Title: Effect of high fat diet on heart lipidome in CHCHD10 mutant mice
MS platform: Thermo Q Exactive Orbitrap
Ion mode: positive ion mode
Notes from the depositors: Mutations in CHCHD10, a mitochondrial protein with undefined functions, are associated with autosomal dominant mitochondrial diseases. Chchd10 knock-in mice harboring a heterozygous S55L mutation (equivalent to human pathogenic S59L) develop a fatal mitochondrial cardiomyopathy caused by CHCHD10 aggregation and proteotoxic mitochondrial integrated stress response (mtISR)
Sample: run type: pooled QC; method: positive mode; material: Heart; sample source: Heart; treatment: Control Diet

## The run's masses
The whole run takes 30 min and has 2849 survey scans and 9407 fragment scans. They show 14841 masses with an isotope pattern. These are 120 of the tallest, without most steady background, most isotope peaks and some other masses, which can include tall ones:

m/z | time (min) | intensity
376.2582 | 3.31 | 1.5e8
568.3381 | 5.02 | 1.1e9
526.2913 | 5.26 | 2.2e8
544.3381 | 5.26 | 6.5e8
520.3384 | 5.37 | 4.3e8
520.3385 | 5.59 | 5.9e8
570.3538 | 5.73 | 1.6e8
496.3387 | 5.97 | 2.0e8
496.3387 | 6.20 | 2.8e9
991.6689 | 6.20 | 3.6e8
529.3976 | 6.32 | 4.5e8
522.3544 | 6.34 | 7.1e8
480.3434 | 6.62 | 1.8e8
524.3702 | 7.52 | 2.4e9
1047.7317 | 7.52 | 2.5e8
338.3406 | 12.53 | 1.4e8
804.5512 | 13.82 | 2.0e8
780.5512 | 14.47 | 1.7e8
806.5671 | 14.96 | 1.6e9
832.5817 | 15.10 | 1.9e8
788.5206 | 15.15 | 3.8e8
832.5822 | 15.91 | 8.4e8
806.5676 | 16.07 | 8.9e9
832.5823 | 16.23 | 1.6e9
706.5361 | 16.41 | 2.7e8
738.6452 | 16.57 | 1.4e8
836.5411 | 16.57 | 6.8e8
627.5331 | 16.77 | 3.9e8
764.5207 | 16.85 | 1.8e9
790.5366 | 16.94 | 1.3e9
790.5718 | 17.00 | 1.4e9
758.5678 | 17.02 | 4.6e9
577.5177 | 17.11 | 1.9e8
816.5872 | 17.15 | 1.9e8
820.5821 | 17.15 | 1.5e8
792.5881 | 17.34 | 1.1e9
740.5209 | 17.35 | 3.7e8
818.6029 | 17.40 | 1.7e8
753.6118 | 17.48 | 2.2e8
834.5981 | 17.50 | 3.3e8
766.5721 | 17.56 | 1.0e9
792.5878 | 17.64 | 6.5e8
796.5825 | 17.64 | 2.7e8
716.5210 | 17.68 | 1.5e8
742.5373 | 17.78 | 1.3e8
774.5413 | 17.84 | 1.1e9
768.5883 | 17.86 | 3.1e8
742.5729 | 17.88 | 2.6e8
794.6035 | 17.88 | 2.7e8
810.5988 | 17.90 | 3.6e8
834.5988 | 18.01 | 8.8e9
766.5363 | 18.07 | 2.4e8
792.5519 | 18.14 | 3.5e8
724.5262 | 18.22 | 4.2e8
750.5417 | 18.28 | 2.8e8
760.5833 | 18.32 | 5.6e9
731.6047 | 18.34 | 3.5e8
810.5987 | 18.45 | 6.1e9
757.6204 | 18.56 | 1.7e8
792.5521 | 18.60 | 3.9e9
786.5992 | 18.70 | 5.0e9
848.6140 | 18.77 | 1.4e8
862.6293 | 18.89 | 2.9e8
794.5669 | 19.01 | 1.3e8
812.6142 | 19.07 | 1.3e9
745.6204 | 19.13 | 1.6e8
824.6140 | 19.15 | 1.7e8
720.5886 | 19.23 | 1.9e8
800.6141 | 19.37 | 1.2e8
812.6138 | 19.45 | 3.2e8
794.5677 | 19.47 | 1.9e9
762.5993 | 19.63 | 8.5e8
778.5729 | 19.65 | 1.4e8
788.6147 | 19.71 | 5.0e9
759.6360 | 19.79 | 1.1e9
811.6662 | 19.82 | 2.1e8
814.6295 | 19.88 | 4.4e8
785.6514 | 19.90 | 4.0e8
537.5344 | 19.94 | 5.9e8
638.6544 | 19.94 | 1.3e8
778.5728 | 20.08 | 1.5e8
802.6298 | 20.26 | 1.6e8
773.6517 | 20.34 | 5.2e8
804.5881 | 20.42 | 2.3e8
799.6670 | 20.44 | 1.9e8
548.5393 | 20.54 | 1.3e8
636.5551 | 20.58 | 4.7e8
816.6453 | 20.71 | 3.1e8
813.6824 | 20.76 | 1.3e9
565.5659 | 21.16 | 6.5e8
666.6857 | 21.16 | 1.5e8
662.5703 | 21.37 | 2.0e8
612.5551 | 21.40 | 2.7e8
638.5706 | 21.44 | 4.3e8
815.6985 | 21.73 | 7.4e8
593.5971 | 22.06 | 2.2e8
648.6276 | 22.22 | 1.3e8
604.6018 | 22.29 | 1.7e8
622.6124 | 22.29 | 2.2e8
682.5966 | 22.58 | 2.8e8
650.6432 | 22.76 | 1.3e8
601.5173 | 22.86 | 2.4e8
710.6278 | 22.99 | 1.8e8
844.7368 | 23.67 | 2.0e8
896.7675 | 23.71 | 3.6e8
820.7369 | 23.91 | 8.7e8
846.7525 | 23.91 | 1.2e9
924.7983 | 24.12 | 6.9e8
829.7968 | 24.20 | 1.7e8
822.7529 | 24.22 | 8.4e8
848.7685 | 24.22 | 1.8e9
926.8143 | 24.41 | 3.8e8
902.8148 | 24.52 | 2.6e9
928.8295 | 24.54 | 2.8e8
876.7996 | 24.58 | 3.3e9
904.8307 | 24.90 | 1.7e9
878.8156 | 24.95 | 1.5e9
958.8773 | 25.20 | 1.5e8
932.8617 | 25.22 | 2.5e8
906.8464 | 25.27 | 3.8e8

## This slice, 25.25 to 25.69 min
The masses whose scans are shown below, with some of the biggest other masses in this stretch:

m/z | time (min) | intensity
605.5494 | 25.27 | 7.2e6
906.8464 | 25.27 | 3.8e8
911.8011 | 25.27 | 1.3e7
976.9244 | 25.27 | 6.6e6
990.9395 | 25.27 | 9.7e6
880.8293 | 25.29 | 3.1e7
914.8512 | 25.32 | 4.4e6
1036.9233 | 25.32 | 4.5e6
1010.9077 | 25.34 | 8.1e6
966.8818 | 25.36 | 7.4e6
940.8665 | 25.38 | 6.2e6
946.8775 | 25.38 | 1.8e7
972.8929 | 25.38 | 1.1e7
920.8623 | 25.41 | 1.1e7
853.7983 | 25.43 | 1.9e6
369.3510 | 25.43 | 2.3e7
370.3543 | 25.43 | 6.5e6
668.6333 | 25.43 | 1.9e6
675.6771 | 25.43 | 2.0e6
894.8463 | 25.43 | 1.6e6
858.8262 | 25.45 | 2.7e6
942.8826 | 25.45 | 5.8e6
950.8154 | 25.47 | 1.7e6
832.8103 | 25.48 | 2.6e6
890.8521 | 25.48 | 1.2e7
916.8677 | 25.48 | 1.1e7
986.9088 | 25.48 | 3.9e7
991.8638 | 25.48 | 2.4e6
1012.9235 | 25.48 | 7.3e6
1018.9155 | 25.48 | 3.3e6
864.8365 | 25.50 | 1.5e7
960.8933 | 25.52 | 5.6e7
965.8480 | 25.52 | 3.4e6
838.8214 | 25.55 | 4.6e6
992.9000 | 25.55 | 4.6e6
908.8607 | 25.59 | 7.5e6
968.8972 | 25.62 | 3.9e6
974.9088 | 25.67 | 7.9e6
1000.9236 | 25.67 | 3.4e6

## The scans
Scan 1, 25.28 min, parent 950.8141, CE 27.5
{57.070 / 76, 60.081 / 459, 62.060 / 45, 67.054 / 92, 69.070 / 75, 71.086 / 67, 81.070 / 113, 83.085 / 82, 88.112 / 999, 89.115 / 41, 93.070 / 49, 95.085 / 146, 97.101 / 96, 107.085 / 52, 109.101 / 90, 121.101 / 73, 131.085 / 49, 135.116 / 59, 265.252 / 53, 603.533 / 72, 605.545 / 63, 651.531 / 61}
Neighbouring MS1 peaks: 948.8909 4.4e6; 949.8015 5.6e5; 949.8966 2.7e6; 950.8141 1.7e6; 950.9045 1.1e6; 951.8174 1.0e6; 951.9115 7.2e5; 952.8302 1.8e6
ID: Composition C59H109NNaO6+; not identified further. Another ion of the same compound would help confirm this.
Fragment ions:
651.531 = C41H72NaO4+
605.545 = C37H74NaO4+
265.252 = C18H33O+
135.116 = C10H15+
131.085 = C10H11+
121.101 = C9H13+
109.101 = C8H13+
107.085 = C8H11+
97.101 = C7H13+
95.085 = C7H11+
93.070 = C7H9+
88.112 = C5H14N+
83.085 = C6H11+
81.070 = C6H9+
71.086 = C5H11+
69.070 = C5H9+
67.054 = C5H7+
62.060 = C2H8NO+
60.081 = C3H10N+
57.070 = C4H9+

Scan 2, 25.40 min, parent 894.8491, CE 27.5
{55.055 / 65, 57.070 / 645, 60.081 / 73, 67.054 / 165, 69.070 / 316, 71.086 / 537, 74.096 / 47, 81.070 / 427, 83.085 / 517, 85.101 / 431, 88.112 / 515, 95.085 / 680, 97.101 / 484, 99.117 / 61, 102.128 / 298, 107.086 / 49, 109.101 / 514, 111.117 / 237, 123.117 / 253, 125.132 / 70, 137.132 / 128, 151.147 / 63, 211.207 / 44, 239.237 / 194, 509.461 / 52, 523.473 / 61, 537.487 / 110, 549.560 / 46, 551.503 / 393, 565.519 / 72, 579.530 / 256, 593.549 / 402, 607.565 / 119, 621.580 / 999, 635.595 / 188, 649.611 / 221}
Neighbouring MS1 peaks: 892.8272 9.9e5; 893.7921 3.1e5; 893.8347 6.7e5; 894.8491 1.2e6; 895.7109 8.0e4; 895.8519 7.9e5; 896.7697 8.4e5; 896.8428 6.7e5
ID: Composition C56H112NO6+; not identified further.
Fragment ions:
649.611 = C42H81O4+
635.595 = C41H79O4+
621.580 = C40H77O4+
607.565 = C39H75O4+
593.549 = C38H73O4+
565.519 = C36H69O4+
551.503 = C35H67O4+
549.560 = C37H73O2+
537.487 = C34H65O4+
239.237 = C16H31O+
151.147 = C11H19+
137.132 = C10H17+
125.132 = C9H17+
123.117 = C9H15+
111.117 = C8H15+
109.101 = C8H13+
107.086 = C8H11+
99.117 = C7H15+
97.101 = C7H13+
95.085 = C7H11+
85.101 = C6H13+
83.085 = C6H11+
81.070 = C6H9+
71.086 = C5H11+
69.070 = C5H9+
67.054 = C5H7+
57.070 = C4H9+
55.055 = C4H7+

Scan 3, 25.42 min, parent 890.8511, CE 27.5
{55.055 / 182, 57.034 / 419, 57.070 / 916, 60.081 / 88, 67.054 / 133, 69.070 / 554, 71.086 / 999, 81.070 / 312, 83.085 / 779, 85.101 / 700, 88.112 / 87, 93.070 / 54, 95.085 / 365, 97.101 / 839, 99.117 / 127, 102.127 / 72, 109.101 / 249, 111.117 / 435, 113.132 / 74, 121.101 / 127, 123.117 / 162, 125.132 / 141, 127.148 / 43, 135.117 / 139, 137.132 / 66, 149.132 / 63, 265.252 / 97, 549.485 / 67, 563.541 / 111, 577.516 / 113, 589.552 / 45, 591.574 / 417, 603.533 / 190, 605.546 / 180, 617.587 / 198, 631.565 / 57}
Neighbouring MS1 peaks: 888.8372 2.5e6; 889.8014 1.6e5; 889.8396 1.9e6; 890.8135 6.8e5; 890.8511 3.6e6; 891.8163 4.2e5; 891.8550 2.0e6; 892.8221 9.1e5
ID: Ion formula probably C57H112NO5+.
Fragment ions:
617.587 = C41H77O3+
577.516 = C37H69O4+
563.541 = C37H71O3+
549.485 = C35H65O4+
265.252 = C18H33O+
149.132 = C11H17+
137.132 = C10H17+
135.117 = C10H15+
127.148 = C9H19+
125.132 = C9H17+
123.117 = C9H15+
121.101 = C9H13+
113.132 = C8H17+
111.117 = C8H15+
109.101 = C8H13+
99.117 = C7H15+
97.101 = C7H13+
95.085 = C7H11+
93.070 = C7H9+
85.101 = C6H13+
83.085 = C6H11+
81.070 = C6H9+
71.086 = C5H11+
69.070 = C5H9+
67.054 = C5H7+
57.070 = C4H9+
57.034 = C3H5O+
55.055 = C4H7+

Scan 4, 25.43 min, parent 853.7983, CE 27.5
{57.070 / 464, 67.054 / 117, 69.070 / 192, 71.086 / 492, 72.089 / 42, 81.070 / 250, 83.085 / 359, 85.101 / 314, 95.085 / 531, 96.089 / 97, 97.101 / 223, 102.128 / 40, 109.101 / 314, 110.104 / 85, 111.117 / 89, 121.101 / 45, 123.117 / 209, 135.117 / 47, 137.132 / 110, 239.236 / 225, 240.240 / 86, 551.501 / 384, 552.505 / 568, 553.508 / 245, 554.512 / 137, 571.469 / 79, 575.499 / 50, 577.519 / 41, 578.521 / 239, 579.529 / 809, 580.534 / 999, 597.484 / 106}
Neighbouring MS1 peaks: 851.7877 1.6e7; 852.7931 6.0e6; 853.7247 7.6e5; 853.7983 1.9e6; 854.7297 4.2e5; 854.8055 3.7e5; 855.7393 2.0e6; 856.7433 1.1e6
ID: By mass alone: 137.132 C10H17+, 123.117 C9H15+, 111.117 C8H15+, 109.101 C8H13+, 97.101 C7H13+, 95.085 C7H11+, 85.101 C6H13+, 83.085 C6H11+, 81.070 C6H9+, 71.086 C5H11+, 69.070 C5H9+, 67.054 C5H7+, 57.070 C4H9+. No confident formula. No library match.

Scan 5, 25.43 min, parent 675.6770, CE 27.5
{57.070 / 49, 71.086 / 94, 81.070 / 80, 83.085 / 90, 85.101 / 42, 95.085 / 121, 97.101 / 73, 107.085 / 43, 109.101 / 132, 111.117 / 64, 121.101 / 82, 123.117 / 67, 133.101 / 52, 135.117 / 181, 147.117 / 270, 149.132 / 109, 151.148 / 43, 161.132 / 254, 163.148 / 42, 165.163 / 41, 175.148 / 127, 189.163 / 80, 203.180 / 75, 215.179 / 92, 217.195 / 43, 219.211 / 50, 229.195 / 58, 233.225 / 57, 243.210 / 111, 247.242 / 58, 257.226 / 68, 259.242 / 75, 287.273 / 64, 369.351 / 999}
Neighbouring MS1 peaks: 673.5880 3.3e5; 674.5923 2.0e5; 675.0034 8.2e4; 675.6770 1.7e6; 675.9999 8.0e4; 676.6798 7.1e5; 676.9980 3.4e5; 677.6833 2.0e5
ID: Ranked ion formulas (unconfirmed): C49H87+ 0.53. Under C49H87+: fragment formulas: 369.351 C27H45+, 287.273 C21H35+, 259.242 C19H31+, 257.226 C19H29+, 247.242 C18H31+, 243.210 C18H27+, 229.195 C17H25+, 219.211 C16H27+, 217.195 C16H25+, 215.179 C16H23+, 203.180 C15H23+, 189.163 C14H21+, 175.148 C13H19+, 165.163 C12H21+, 163.148 C12H19+, 161.132 C12H17+, 151.148 C11H19+, 149.132 C11H17+, 147.117 C11H15+, 135.117 C10H15+, 133.101 C10H13+, 123.117 C9H15+, 121.101 C9H13+, 111.117 C8H15+, 109.101 C8H13+, 107.085 C8H11+, 97.101 C7H13+, 95.085 C7H11+, 85.101 C6H13+, 83.085 C6H11+, 81.070 C6H9+, 71.086 C5H11+, 57.070 C4H9+. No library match.

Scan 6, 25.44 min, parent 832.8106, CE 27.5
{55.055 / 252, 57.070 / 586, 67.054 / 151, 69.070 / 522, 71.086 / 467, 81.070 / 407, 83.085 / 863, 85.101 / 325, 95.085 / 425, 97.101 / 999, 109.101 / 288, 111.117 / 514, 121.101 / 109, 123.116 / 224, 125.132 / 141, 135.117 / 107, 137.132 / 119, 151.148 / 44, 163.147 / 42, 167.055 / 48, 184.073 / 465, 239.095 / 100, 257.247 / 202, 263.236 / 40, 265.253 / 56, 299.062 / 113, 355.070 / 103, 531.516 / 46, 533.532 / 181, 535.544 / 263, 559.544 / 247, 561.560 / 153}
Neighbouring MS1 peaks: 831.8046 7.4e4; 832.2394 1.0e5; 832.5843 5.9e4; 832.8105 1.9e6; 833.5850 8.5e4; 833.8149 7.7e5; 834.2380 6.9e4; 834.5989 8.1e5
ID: By mass alone: 137.132 C10H17+, 135.117 C10H15+, 125.132 C9H17+, 123.116 C9H15+, 121.101 C9H13+, 111.117 C8H15+, 109.101 C8H13+, 97.101 C7H13+, 95.085 C7H11+, 85.101 C6H13+, 83.085 C6H11+, 81.070 C6H9+, 71.086 C5H11+, 69.070 C5H9+, 67.054 C5H7+, 57.070 C4H9+, 55.055 C4H7+. No confident formula. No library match.

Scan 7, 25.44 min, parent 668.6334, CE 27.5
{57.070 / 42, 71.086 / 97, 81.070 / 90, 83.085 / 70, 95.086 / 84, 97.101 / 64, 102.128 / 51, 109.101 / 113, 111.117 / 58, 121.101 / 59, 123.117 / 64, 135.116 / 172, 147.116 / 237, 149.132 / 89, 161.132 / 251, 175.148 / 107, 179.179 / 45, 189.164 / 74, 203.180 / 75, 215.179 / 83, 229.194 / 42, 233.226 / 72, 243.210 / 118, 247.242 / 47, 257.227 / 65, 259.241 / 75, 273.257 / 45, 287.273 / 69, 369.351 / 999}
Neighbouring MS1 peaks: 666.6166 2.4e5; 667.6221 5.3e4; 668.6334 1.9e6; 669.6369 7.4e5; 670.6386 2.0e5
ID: [M+NH4]+ of CE 18:1, C45H78O2 (rule-based lipid annotation). Double-bond position and branching are not determined.
Fragment ions:
369.351 = C27H45+
287.273 = C21H35+
273.257 = C20H33+
259.241 = C19H31+
257.227 = C19H29+
247.242 = C18H31+
243.210 = C18H27+
233.226 = C17H29+
229.194 = C17H25+
215.179 = C16H23+
203.180 = C15H23+
189.164 = C14H21+
179.179 = C13H23+
175.148 = C13H19+
161.132 = C12H17+
149.132 = C11H17+
147.116 = C11H15+
135.116 = C10H15+
123.117 = C9H15+
121.101 = C9H13+
111.117 = C8H15+
109.101 = C8H13+
102.128 = C6H16N+
97.101 = C7H13+
95.086 = C7H11+
83.085 = C6H11+
81.070 = C6H9+
71.086 = C5H11+
57.070 = C4H9+

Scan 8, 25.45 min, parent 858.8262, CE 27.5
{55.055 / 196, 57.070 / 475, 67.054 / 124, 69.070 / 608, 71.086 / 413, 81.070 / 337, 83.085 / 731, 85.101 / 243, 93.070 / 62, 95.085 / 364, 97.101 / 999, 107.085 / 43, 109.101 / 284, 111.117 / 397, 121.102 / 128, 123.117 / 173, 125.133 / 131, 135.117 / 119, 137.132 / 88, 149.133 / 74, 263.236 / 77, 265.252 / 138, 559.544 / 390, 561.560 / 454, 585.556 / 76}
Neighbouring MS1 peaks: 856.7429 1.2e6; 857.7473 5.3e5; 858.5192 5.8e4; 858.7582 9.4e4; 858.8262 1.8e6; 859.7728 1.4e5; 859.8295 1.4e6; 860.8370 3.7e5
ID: By mass alone: 149.133 C11H17+, 137.132 C10H17+, 135.117 C10H15+, 125.133 C9H17+, 123.117 C9H15+, 121.102 C9H13+, 111.117 C8H15+, 109.101 C8H13+, 97.101 C7H13+, 95.085 C7H11+, 93.070 C7H9+, 85.101 C6H13+, 83.085 C6H11+, 81.070 C6H9+, 71.086 C5H11+, 69.070 C5H9+, 67.054 C5H7+, 57.070 C4H9+, 55.055 C4H7+. No confident formula. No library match.

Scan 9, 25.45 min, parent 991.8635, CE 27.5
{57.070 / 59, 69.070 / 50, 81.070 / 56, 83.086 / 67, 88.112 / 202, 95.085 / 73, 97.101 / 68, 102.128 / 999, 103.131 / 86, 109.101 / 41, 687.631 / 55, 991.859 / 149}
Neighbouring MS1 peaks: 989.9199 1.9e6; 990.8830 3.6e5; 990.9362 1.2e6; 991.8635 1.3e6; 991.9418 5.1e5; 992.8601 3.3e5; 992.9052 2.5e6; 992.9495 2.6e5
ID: Composition C63H116NaO6+; not identified further. Another ion of the same compound would help confirm this. Much of the strong signal is not assigned to this ion.

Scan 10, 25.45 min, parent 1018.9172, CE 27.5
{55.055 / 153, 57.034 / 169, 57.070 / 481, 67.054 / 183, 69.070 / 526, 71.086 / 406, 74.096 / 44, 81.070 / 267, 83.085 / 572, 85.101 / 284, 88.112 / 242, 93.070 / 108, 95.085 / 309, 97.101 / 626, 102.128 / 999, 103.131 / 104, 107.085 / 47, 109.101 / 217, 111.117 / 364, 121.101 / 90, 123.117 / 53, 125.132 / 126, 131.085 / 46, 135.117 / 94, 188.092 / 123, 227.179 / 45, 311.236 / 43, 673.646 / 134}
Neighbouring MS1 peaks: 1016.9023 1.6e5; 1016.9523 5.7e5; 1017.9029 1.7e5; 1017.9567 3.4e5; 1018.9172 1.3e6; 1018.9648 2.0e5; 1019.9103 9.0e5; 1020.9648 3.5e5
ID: Ion formula probably C67H120NO5+. Another ion of the same compound would help confirm this.
Fragment ions:
673.646 = C45H85O3+
311.236 = C22H31O+
227.179 = C17H23+
188.092 = C8H14NO4+
135.117 = C10H15+
131.085 = C10H11+
125.132 = C9H17+
123.117 = C9H15+
121.101 = C9H13+
111.117 = C8H15+
109.101 = C8H13+
107.085 = C8H11+
102.128 = C6H16N+
97.101 = C7H13+
95.085 = C7H11+
93.070 = C7H9+
88.112 = C5H14N+
85.101 = C6H13+
83.085 = C6H11+
81.070 = C6H9+
74.096 = C4H12N+
71.086 = C5H11+
69.070 = C5H9+
67.054 = C5H7+
57.070 = C4H9+
57.034 = C3H5O+
55.055 = C4H7+

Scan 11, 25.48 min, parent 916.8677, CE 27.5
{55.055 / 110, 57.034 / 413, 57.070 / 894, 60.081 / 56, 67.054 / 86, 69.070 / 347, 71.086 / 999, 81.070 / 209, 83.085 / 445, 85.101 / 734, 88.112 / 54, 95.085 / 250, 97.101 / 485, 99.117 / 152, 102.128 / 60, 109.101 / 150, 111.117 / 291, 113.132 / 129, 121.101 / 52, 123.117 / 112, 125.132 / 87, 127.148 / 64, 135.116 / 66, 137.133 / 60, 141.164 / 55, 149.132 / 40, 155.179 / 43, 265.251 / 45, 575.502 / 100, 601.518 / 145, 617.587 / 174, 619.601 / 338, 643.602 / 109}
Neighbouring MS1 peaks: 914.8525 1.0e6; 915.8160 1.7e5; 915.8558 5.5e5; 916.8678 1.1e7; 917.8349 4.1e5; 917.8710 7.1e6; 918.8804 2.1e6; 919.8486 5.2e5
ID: Ion formula probably C59H114NO5+.
Fragment ions:
643.602 = C43H79O3+
619.601 = C41H79O3+
617.587 = C41H77O3+
575.502 = C37H67O4+
155.179 = C11H23+
149.132 = C11H17+
141.164 = C10H21+
137.133 = C10H17+
135.116 = C10H15+
127.148 = C9H19+
125.132 = C9H17+
123.117 = C9H15+
121.101 = C9H13+
113.132 = C8H17+
111.117 = C8H15+
109.101 = C8H13+
99.117 = C7H15+
97.101 = C7H13+
95.085 = C7H11+
85.101 = C6H13+
83.085 = C6H11+
81.070 = C6H9+
71.086 = C5H11+
69.070 = C5H9+
67.054 = C5H7+
57.070 = C4H9+
57.034 = C3H5O+
55.055 = C4H7+

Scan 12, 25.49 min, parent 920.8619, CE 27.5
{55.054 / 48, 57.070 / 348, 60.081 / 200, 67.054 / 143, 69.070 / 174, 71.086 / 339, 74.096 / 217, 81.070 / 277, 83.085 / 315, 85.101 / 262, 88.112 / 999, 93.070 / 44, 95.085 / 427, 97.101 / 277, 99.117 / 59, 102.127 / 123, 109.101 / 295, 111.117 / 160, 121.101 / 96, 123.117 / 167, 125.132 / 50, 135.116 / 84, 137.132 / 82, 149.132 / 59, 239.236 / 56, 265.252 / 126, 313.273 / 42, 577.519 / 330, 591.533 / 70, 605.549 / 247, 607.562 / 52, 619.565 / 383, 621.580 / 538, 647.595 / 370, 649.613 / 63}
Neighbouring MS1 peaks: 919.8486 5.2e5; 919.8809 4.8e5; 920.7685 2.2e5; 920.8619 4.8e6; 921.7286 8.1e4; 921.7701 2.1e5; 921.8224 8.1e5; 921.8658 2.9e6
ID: Composition C58H114NO6+; not identified further. Class: Glycerolipids.
Fragment ions:
649.613 = C42H81O4+
647.595 = C42H79O4+
621.580 = C40H77O4+
619.565 = C40H75O4+
605.549 = C39H73O4+
591.533 = C38H71O4+
577.519 = C37H69O4+
313.273 = C19H37O3+
265.252 = C18H33O+
239.236 = C16H31O+
149.132 = C11H17+
137.132 = C10H17+
135.116 = C10H15+
125.132 = C9H17+
123.117 = C9H15+
121.101 = C9H13+
111.117 = C8H15+
109.101 = C8H13+
99.117 = C7H15+
97.101 = C7H13+
95.085 = C7H11+
93.070 = C7H9+
85.101 = C6H13+
83.085 = C6H11+
81.070 = C6H9+
71.086 = C5H11+
69.070 = C5H9+
67.054 = C5H7+
57.070 = C4H9+
55.054 = C4H7+

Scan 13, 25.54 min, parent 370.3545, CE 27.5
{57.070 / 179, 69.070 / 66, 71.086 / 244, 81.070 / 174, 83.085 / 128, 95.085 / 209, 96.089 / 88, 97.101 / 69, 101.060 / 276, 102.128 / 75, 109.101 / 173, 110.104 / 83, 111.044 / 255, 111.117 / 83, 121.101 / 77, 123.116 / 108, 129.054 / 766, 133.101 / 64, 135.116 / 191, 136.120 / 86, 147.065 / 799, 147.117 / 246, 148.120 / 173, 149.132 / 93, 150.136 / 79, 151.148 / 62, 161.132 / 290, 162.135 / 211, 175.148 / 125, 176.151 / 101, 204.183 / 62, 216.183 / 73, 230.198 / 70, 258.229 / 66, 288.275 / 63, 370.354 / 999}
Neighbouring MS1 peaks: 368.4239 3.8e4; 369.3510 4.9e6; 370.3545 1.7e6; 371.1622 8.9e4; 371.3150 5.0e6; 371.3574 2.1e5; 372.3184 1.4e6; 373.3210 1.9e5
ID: Composition C27H45+; not identified further. What was isolated is the M+1 isotope of that ion.

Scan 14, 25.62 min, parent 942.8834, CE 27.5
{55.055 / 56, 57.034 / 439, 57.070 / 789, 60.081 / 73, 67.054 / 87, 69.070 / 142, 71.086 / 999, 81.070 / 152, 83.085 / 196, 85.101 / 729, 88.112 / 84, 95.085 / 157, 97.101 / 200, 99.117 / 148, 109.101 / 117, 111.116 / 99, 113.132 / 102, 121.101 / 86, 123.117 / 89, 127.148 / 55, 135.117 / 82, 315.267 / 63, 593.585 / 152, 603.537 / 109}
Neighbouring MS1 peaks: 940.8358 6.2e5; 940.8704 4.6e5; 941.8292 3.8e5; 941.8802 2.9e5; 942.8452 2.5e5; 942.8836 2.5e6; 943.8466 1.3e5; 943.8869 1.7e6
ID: Ion formula probably C61H116NO5+. Another ion of the same compound would help confirm this.
Fragment ions:
593.585 = C39H77O3+
315.267 = C22H35O+
135.117 = C10H15+
127.148 = C9H19+
123.117 = C9H15+
121.101 = C9H13+
113.132 = C8H17+
111.116 = C8H15+
109.101 = C8H13+
99.117 = C7H15+
97.101 = C7H13+
95.085 = C7H11+
88.112 = C5H14N+
85.101 = C6H13+
83.085 = C6H11+
81.070 = C6H9+
71.086 = C5H11+
69.070 = C5H9+
67.054 = C5H7+
60.081 = C3H10N+
57.070 = C4H9+
57.034 = C3H5O+
55.055 = C4H7+

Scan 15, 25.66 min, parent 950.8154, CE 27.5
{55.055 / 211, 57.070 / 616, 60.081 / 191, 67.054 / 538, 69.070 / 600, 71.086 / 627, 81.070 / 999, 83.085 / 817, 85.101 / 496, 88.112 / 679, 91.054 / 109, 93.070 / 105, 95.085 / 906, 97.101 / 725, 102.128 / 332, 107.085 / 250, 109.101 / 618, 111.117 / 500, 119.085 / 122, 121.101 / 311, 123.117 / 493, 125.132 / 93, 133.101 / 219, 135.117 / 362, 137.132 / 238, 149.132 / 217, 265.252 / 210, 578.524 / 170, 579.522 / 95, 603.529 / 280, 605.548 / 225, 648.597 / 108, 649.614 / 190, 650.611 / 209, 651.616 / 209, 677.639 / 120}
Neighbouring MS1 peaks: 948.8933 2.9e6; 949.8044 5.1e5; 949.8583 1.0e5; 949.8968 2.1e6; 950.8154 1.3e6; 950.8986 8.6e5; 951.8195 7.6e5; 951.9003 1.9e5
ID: Ion formula probably C59H109NNaO6+. Another ion of the same compound would help confirm this.
Fragment ions:
677.639 = C42H86NaO4+
649.614 = C42H81O4+
265.252 = C18H33O+
149.132 = C11H17+
137.132 = C10H17+
135.117 = C10H15+
133.101 = C10H13+
125.132 = C9H17+
123.117 = C9H15+
121.101 = C9H13+
119.085 = C9H11+
111.117 = C8H15+
109.101 = C8H13+
107.085 = C8H11+
102.128 = C6H16N+
97.101 = C7H13+
95.085 = C7H11+
93.070 = C7H9+
91.054 = C7H7+
88.112 = C5H14N+
85.101 = C6H13+
83.085 = C6H11+
81.070 = C6H9+
71.086 = C5H11+
69.070 = C5H9+
67.054 = C5H7+
60.081 = C3H10N+
57.070 = C4H9+
55.055 = C4H7+

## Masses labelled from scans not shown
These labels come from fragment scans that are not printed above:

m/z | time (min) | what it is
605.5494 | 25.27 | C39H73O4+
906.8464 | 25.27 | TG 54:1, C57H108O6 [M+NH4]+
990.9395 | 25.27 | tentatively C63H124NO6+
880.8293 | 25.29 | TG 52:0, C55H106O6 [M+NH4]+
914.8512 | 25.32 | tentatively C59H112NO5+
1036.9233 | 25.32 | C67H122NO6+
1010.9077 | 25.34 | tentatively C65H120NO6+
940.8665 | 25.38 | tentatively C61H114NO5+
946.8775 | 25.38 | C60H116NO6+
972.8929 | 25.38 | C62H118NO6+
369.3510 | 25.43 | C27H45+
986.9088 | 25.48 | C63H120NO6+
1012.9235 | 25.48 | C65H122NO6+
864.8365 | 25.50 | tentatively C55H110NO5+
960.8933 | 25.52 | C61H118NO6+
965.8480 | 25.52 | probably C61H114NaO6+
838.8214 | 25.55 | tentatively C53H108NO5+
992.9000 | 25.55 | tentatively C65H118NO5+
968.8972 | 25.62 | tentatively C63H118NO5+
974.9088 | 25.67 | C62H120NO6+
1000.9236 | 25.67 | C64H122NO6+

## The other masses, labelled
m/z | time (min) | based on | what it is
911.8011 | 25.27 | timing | probably [M+Na]+ of the molecule that gives 906.8464 (TG 54:1)
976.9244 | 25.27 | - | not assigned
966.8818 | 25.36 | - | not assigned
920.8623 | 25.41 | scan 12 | C58H114NO6+
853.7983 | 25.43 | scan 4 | not assigned
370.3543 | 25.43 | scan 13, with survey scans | probably an isotope peak of 369.3510
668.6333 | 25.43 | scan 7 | CE 18:1, C45H78O2 [M+NH4]+
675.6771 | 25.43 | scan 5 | not assigned
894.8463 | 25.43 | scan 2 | C56H112NO6+
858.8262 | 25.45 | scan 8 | not assigned
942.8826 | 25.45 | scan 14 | tentatively C61H116NO5+
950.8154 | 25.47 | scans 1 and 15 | probably C59H109NNaO6+
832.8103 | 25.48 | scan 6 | not assigned
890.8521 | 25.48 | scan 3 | tentatively C57H112NO5+
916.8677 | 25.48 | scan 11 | tentatively C59H114NO5+
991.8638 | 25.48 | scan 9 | probably C63H116NaO6+ (the spectrum may be mixed)
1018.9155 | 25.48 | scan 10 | tentatively C67H120NO5+
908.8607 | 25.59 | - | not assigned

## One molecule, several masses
- At 25.27 min, 2 masses probably come from one molecule, TG 54:1 (C57H108O6): 906.8464 [M+NH4]+ and 911.8011 [M+Na]+.